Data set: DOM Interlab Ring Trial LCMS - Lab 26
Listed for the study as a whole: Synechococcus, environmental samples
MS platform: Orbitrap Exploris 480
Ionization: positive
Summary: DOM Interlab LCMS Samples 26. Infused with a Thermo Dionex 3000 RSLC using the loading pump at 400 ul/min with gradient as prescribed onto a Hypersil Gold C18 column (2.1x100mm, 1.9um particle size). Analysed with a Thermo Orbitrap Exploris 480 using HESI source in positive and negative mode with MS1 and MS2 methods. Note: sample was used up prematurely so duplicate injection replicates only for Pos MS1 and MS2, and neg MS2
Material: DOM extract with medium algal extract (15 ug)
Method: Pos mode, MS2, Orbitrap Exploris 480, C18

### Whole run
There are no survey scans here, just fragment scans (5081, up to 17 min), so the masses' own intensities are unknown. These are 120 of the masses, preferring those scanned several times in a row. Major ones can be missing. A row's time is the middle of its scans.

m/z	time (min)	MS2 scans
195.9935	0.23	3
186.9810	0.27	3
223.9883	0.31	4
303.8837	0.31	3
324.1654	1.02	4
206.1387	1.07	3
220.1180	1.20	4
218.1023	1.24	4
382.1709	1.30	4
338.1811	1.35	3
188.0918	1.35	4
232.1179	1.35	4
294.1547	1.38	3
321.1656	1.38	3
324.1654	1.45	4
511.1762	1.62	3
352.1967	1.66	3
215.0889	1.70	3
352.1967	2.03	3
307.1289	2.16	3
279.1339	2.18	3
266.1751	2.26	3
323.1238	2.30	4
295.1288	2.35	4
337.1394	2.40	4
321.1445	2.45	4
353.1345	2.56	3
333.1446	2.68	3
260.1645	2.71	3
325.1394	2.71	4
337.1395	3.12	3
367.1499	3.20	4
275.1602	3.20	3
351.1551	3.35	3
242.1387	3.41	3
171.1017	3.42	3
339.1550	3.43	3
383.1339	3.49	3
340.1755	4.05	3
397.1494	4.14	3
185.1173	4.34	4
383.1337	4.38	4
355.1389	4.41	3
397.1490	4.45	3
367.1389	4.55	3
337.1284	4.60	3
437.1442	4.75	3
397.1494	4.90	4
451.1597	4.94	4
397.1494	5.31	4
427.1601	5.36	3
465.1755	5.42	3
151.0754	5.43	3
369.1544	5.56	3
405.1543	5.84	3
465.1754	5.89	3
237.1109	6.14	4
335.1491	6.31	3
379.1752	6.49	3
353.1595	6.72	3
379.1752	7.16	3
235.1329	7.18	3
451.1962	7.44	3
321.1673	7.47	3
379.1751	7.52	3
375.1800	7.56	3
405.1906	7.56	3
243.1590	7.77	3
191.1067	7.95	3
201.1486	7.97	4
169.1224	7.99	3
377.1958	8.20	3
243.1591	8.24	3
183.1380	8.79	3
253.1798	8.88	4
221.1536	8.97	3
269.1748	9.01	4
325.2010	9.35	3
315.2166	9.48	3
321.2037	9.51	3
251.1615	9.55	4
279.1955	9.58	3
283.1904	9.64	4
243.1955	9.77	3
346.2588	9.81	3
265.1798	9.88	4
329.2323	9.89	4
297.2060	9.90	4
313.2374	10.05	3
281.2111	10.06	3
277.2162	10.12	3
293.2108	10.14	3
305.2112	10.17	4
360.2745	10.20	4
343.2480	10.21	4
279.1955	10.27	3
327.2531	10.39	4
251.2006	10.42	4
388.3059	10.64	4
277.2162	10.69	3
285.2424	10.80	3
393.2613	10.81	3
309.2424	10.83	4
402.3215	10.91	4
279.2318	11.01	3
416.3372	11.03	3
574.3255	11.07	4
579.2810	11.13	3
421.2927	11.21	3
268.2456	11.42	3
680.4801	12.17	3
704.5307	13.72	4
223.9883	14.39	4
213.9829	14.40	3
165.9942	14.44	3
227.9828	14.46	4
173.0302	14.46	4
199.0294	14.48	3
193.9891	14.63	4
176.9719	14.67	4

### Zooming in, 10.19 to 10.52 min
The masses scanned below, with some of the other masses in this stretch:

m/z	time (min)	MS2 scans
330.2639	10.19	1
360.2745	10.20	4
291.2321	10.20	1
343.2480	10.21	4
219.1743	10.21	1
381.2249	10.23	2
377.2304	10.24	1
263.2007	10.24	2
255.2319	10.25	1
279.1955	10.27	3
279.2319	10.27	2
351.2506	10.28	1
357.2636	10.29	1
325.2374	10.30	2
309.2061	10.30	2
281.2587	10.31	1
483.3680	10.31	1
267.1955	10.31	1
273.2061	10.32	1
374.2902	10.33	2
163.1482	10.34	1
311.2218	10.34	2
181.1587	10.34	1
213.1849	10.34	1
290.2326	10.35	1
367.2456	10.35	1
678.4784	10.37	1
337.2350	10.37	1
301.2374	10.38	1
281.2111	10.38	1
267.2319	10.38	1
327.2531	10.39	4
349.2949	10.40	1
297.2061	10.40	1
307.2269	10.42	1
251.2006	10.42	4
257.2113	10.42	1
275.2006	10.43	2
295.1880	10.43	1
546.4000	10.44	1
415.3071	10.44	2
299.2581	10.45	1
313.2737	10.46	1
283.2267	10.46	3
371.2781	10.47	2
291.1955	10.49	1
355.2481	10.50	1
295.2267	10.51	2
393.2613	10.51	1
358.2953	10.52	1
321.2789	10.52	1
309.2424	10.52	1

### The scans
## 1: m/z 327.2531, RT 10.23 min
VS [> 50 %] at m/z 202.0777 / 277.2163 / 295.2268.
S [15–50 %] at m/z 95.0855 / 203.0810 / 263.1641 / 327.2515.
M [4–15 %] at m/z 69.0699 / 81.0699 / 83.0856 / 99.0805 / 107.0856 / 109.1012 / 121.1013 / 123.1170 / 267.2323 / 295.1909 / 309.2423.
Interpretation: Losses from the precursor: H2O to 309.2423, CH4O to 295.2268. C19H35O4+; most likely C19H34O4 as [M+H]+. No structure assigned. Confidence 0.85.
Possible structures for C19H34O4 [M+H]+ (probability): 0.11 4-hydroxy-5-methoxy-5-methyl-3-tridecylideneoxolan-2-one, CCCCCCCCCCCCC=C1C(=O)OC(C)(OC)C1O; 0.89 none of these

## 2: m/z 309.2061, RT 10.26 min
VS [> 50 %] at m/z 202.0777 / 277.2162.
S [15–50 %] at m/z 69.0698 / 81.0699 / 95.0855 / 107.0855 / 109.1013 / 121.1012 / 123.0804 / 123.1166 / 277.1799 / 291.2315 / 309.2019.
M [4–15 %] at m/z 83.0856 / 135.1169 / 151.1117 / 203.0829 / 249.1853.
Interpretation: Losses from the precursor: CH4O to 277.1799, C2H4O2 to 249.1853. Fragments: 277.1799 C17H25O3+, 109.1013 C8H13+, 95.0855 C7H11+, 69.0698 C5H9+. C18H29O4+; most likely C18H28O4 as [M+H]+. No structure assigned. Confidence 0.84.

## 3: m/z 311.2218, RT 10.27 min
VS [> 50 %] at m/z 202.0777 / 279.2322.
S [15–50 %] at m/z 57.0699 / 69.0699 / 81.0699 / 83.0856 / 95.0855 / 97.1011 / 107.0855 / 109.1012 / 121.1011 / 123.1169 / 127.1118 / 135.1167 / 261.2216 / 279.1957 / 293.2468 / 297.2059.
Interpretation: Losses from the precursor: CH4O to 279.1957. The ion is C18H31O4+. Confidence 0.98.

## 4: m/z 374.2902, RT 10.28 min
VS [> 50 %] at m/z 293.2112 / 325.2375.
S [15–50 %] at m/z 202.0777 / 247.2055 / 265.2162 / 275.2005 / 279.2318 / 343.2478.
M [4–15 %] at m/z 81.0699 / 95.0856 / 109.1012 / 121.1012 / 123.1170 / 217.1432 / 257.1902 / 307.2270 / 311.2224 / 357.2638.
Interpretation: C20H40NO5+; most likely C20H36O5 as [M+NH4]+. No structure assigned. Confidence 0.94.

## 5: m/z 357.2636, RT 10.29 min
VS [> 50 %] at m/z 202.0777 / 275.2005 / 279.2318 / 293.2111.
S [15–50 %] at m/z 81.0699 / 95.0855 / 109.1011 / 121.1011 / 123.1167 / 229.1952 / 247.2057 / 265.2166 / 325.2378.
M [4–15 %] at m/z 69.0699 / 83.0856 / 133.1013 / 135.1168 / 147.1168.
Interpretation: Comes out with scan 4, and the two masses fit one molecule, C20H36O5, as [M+NH4]+ there and [M+H]+ here. The ion is then C20H37O5+.

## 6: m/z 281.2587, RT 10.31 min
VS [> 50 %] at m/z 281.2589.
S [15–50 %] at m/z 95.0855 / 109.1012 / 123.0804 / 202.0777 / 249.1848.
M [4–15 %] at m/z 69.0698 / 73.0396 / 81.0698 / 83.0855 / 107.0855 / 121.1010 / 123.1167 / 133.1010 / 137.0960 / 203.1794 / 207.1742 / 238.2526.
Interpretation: Losses from the precursor: HNCO to 238.2526. C17H33N2O+; most likely C17H32N2O as [M+H]+. No structure assigned. This scan alone may not settle the call. Confidence 0.77.

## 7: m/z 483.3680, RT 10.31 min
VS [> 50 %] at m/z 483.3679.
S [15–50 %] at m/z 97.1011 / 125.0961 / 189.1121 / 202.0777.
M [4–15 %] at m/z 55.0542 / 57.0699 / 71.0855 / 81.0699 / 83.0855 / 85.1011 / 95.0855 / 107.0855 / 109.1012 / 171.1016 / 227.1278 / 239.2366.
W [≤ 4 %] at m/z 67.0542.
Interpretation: Ranked ion formulas (unconfirmed): C28H51O6+, score 0.89. If right, neutral C28H50O6, [M+H]+. Assuming C28H51O6+: fragments: 189.1121 C9H17O4+, 125.0961 C8H13O+, 97.1011 C7H13+, 83.0855 C6H11+, 71.0855 C5H11+, 57.0699 C4H9+.

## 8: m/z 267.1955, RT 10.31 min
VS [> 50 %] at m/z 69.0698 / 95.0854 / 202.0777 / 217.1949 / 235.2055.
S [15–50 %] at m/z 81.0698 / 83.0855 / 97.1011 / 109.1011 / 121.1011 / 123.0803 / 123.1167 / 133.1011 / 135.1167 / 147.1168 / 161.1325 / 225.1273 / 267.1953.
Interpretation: C16H27O3+; most likely C16H26O3 as [M+H]+. No structure assigned. This scan alone may not settle the call. Confidence 0.86.

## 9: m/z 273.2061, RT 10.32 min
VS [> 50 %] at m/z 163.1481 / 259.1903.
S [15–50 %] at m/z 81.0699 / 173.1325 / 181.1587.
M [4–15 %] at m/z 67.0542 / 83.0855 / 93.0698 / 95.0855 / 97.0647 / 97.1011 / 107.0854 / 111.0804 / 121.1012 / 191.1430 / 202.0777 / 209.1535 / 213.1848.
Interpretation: C15H29O4+; most likely C15H28O4 as [M+H]+. No structure assigned. Confidence 0.99. Likely class: Fatty Acyls.
Possible structures for C15H28O4 [M+H]+ (probability): 0.15 Dimethyl brassylate, COC(=O)CCCCCCCCCCCC(=O)OC; 0.85 none of these

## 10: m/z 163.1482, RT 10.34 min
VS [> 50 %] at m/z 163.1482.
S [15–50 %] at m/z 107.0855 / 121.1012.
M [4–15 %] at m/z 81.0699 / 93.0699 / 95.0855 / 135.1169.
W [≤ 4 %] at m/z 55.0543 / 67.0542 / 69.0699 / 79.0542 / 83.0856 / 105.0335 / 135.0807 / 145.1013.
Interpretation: Fragment formulas: 121.1012 C9H13+, 107.0855 C8H11+. The ion is C12H19+. Confidence 1.00.

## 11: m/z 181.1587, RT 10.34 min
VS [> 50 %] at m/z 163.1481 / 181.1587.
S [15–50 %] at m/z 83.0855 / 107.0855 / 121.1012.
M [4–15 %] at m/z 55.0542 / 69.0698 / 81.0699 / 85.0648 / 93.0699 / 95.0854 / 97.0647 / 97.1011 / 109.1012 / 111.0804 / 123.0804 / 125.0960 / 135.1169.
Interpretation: Fragments: 163.1481 C12H19+, 83.0855 C6H11+. The ion is C12H21O+. Confidence 1.00.

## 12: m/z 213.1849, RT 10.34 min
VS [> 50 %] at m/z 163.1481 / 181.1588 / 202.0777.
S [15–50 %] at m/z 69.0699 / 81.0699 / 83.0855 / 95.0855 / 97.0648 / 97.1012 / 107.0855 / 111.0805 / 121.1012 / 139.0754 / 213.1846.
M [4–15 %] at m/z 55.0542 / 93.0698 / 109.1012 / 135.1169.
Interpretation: Assigned ions: 181.1588 C12H21O+, 163.1481 C12H19+, 107.0855 C8H11+, 97.1012 C7H13+, 83.0855 C6H11+, 81.0699 C6H9+. The ion is C13H25O2+. Confidence 1.00.

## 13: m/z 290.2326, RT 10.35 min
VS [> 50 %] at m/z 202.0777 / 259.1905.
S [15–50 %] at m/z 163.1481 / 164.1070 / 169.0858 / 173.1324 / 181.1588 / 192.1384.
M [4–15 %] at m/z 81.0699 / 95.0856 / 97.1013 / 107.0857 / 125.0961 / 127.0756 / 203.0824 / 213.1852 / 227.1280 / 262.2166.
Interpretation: Appears at about the same time as scan 9, and the two masses fit one molecule, C15H28O4, as [M+H]+ there and [M+NH4]+ here. The ion is then C15H32NO4+.

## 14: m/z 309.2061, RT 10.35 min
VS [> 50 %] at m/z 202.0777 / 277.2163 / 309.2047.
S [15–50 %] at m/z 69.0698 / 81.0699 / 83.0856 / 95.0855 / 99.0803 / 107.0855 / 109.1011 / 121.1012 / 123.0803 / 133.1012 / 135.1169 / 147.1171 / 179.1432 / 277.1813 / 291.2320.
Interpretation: Fragment formulas: 121.1012 C9H13+, 109.1011 C8H13+, 95.0855 C7H11+, 83.0856 C6H11+, 81.0699 C6H9+, 69.0698 C5H9+. C18H29O4+; most likely C18H28O4 as [M+H]+. No structure assigned. Confidence 0.84.

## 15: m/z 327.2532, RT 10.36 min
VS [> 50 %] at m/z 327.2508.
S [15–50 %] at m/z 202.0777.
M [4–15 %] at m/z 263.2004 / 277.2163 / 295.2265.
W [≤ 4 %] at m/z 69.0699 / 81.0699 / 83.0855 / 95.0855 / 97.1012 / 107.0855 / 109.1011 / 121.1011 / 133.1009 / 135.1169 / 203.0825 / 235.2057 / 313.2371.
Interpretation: Losses from the precursor: CH4O to 295.2265. Low-mass fragments fit 109.1011 C8H13+, 97.1012 C7H13+, 95.0855 C7H11+, 83.0855 C6H11+, 69.0699 C5H9+.

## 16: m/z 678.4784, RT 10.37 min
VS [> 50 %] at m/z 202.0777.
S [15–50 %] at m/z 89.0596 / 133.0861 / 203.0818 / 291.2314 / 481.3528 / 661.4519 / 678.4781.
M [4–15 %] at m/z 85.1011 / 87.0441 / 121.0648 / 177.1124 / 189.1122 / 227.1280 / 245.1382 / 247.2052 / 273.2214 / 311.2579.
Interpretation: C35H68NO11+; most likely C35H64O11 as [M+NH4]+. No structure assigned. Confidence 0.93.
Possible structures for C35H64O11 [M+NH4]+ (probability): 0.17 CCCCCCCCCc1ccc(OCCOCCOCCOCCOCCOCCOCCOCCOCCOCCO)cc1; 0.04 CCCCCCC(C)(C)c1ccc(OCCOCCOCCOCCOCCOCCOCCOCCOCCOCCO)cc1; 0.79 none of these

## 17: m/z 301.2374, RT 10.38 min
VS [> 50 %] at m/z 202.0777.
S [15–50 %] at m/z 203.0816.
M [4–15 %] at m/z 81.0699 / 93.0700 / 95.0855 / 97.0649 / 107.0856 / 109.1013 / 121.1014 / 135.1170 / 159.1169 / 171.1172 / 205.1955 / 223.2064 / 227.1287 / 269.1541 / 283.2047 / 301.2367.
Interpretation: The ion is C17H33O4+. This ion alone may not settle the call. Some main peaks are unassigned, so the spectrum may be mixed.

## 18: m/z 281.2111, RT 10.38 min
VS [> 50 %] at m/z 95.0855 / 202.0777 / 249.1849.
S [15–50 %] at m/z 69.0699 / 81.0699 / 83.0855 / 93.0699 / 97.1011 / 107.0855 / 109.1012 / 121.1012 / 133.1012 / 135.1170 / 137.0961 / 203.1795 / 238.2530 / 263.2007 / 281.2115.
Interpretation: Losses from the precursor: H2O to 263.2007, CH4O to 249.1849. Assigned product ions: 263.2007 C17H27O2+, 249.1849 C16H25O2+, 121.1012 C9H13+, 95.0855 C7H11+. The ion is C17H29O3+. Confidence 1.00.

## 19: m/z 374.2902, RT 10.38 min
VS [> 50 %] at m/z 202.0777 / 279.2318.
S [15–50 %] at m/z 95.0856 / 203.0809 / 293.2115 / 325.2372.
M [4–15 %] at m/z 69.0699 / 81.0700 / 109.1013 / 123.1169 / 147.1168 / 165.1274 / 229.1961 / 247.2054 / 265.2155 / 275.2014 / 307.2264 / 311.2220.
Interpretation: C20H40NO5+; most likely C20H36O5 as [M+NH4]+. No structure assigned. Confidence 0.92.

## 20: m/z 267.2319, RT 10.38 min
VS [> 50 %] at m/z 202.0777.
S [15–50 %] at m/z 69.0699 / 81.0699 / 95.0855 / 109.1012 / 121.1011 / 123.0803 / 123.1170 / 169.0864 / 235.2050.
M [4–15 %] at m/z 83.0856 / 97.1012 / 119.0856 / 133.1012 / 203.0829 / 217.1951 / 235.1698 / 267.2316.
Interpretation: Losses from the precursor: CH4O to 235.2050. Assigned ions: 109.1012 C8H13+, 95.0855 C7H11+. C17H31O2+; most likely C17H30O2 as [M+H]+. No structure assigned. Confidence 0.94.

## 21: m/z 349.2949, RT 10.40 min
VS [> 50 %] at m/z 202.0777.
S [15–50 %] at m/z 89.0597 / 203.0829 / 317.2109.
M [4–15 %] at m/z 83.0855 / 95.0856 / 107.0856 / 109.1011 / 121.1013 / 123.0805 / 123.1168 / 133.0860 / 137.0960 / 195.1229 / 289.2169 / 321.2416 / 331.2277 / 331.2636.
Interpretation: C19H41O5+; most likely C19H40O5 as [M+H]+. No structure assigned.

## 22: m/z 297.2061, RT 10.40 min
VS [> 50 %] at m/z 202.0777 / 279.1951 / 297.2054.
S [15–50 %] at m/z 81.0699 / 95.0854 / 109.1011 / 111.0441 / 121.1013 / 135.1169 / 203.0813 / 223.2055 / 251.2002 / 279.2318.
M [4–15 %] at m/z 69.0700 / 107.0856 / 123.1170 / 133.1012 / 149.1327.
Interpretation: Losses from the precursor: H2O to 279.1951, CH2O2 to 251.2002, C2H2O3 to 223.2055. Fragments: 279.1951 C17H27O3+, 251.2002 C16H27O2+, 223.2055 C15H27O+, 111.0441 C6H7O2+, 109.1011 C8H13+, 95.0854 C7H11+. The ion is C17H29O4+. Confidence 0.94.

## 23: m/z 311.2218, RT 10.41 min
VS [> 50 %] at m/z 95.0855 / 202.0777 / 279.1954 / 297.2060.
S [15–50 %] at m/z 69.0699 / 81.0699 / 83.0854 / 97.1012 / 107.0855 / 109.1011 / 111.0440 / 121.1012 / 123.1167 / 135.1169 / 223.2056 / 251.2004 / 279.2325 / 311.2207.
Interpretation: Losses from the precursor: CH4O to 279.1954, C2H4O2 to 251.2004. The ion is C18H31O4+. Confidence 0.99.

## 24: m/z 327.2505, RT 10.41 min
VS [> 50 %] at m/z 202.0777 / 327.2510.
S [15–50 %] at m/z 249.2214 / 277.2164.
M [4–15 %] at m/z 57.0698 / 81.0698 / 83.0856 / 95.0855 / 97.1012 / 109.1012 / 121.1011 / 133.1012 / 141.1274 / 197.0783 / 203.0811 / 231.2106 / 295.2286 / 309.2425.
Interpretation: Best ion formula, uncertain: C17H36NaO4+. This ion alone may not settle the call.

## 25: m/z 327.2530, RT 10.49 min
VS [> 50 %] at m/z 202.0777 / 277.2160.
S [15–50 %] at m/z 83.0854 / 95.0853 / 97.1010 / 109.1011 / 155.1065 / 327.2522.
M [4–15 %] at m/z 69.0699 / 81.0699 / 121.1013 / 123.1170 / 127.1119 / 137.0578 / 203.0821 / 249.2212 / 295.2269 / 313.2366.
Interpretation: Losses from the precursor: CH4O to 295.2269. Fragments: 277.2160 C18H29O2+, 155.1065 C9H15O2+, 109.1011 C8H13+, 97.1010 C7H13+, 95.0853 C7H11+, 83.0854 C6H11+. C19H35O4+; most likely C19H34O4 as [M+H]+. No structure assigned. Confidence 0.86.
Possible structures for C19H34O4 [M+H]+ (probability): 0.11 4-hydroxy-5-methoxy-5-methyl-3-tridecylideneoxolan-2-one, CCCCCCCCCCCCC=C1C(=O)OC(C)(OC)C1O; 0.89 none of these

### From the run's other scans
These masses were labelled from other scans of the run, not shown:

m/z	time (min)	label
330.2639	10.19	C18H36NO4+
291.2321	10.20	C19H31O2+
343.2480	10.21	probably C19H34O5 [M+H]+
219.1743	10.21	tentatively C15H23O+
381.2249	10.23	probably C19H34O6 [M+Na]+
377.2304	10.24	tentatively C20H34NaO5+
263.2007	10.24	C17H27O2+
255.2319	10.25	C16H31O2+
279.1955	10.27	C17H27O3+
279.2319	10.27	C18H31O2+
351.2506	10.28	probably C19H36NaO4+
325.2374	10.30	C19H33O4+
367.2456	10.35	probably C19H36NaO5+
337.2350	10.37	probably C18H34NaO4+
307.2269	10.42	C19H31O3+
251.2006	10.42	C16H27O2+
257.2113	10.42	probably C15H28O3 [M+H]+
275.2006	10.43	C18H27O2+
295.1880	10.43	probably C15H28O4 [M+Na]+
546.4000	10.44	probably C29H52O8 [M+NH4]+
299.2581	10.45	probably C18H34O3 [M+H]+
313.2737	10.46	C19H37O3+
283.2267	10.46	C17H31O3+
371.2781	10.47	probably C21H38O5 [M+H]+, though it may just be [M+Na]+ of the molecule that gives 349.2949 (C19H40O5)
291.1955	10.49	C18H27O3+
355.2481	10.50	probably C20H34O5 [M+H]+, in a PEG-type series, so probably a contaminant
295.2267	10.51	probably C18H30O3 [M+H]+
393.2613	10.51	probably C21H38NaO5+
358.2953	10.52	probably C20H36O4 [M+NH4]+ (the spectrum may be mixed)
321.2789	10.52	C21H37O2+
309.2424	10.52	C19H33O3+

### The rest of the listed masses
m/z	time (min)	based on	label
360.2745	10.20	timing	probably [M+NH4]+ of the molecule that gives 343.2480 (C19H34O5)
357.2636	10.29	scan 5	probably C20H36O5 [M+H]+, in a PEG-type series, so probably a contaminant
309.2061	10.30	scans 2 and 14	probably C18H28O4 [M+H]+
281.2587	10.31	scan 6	probably C17H32N2O [M+H]+
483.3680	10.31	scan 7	unassigned
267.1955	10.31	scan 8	probably C16H26O3 [M+H]+, in a PEG-type series, so probably a contaminant
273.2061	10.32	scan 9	probably C15H28O4 [M+H]+
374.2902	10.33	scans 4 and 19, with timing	probably [M+NH4]+ of the molecule that gives 357.2636 (C20H36O5), in a PEG-type series, so probably a contaminant
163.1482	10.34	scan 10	C12H19+
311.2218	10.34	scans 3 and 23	C18H31O4+, in a PEG-type series, so probably a contaminant
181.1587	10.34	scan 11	C12H21O+, in a PEG-type series, so probably a contaminant
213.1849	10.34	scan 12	C13H25O2+
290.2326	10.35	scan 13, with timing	probably [M+NH4]+ of the molecule that gives 273.2061 (C15H28O4)
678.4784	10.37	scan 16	probably C35H64O11 [M+NH4]+
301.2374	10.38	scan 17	probably C17H33O4+ (the spectrum may be mixed)
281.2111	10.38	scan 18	C17H29O3+
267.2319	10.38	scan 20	probably C17H30O2 [M+H]+
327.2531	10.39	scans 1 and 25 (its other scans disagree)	probably C19H34O4 [M+H]+
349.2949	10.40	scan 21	probably C19H40O5 [M+H]+
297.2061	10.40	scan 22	C17H29O4+
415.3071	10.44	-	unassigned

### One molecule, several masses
- At 10.21 min, 2 masses probably come from one molecule, C19H34O5: 343.2480 [M+H]+ and 360.2745 [M+NH4]+.
- At 10.29 min, 2 masses probably come from one molecule, C20H36O5, in a PEG-type series, so probably a contaminant: 357.2636 [M+H]+ and 374.2902 [M+NH4]+.
- At 10.32 min, 2 masses probably come from one molecule, C15H28O4: 273.2061 [M+H]+ and 290.2326 [M+NH4]+.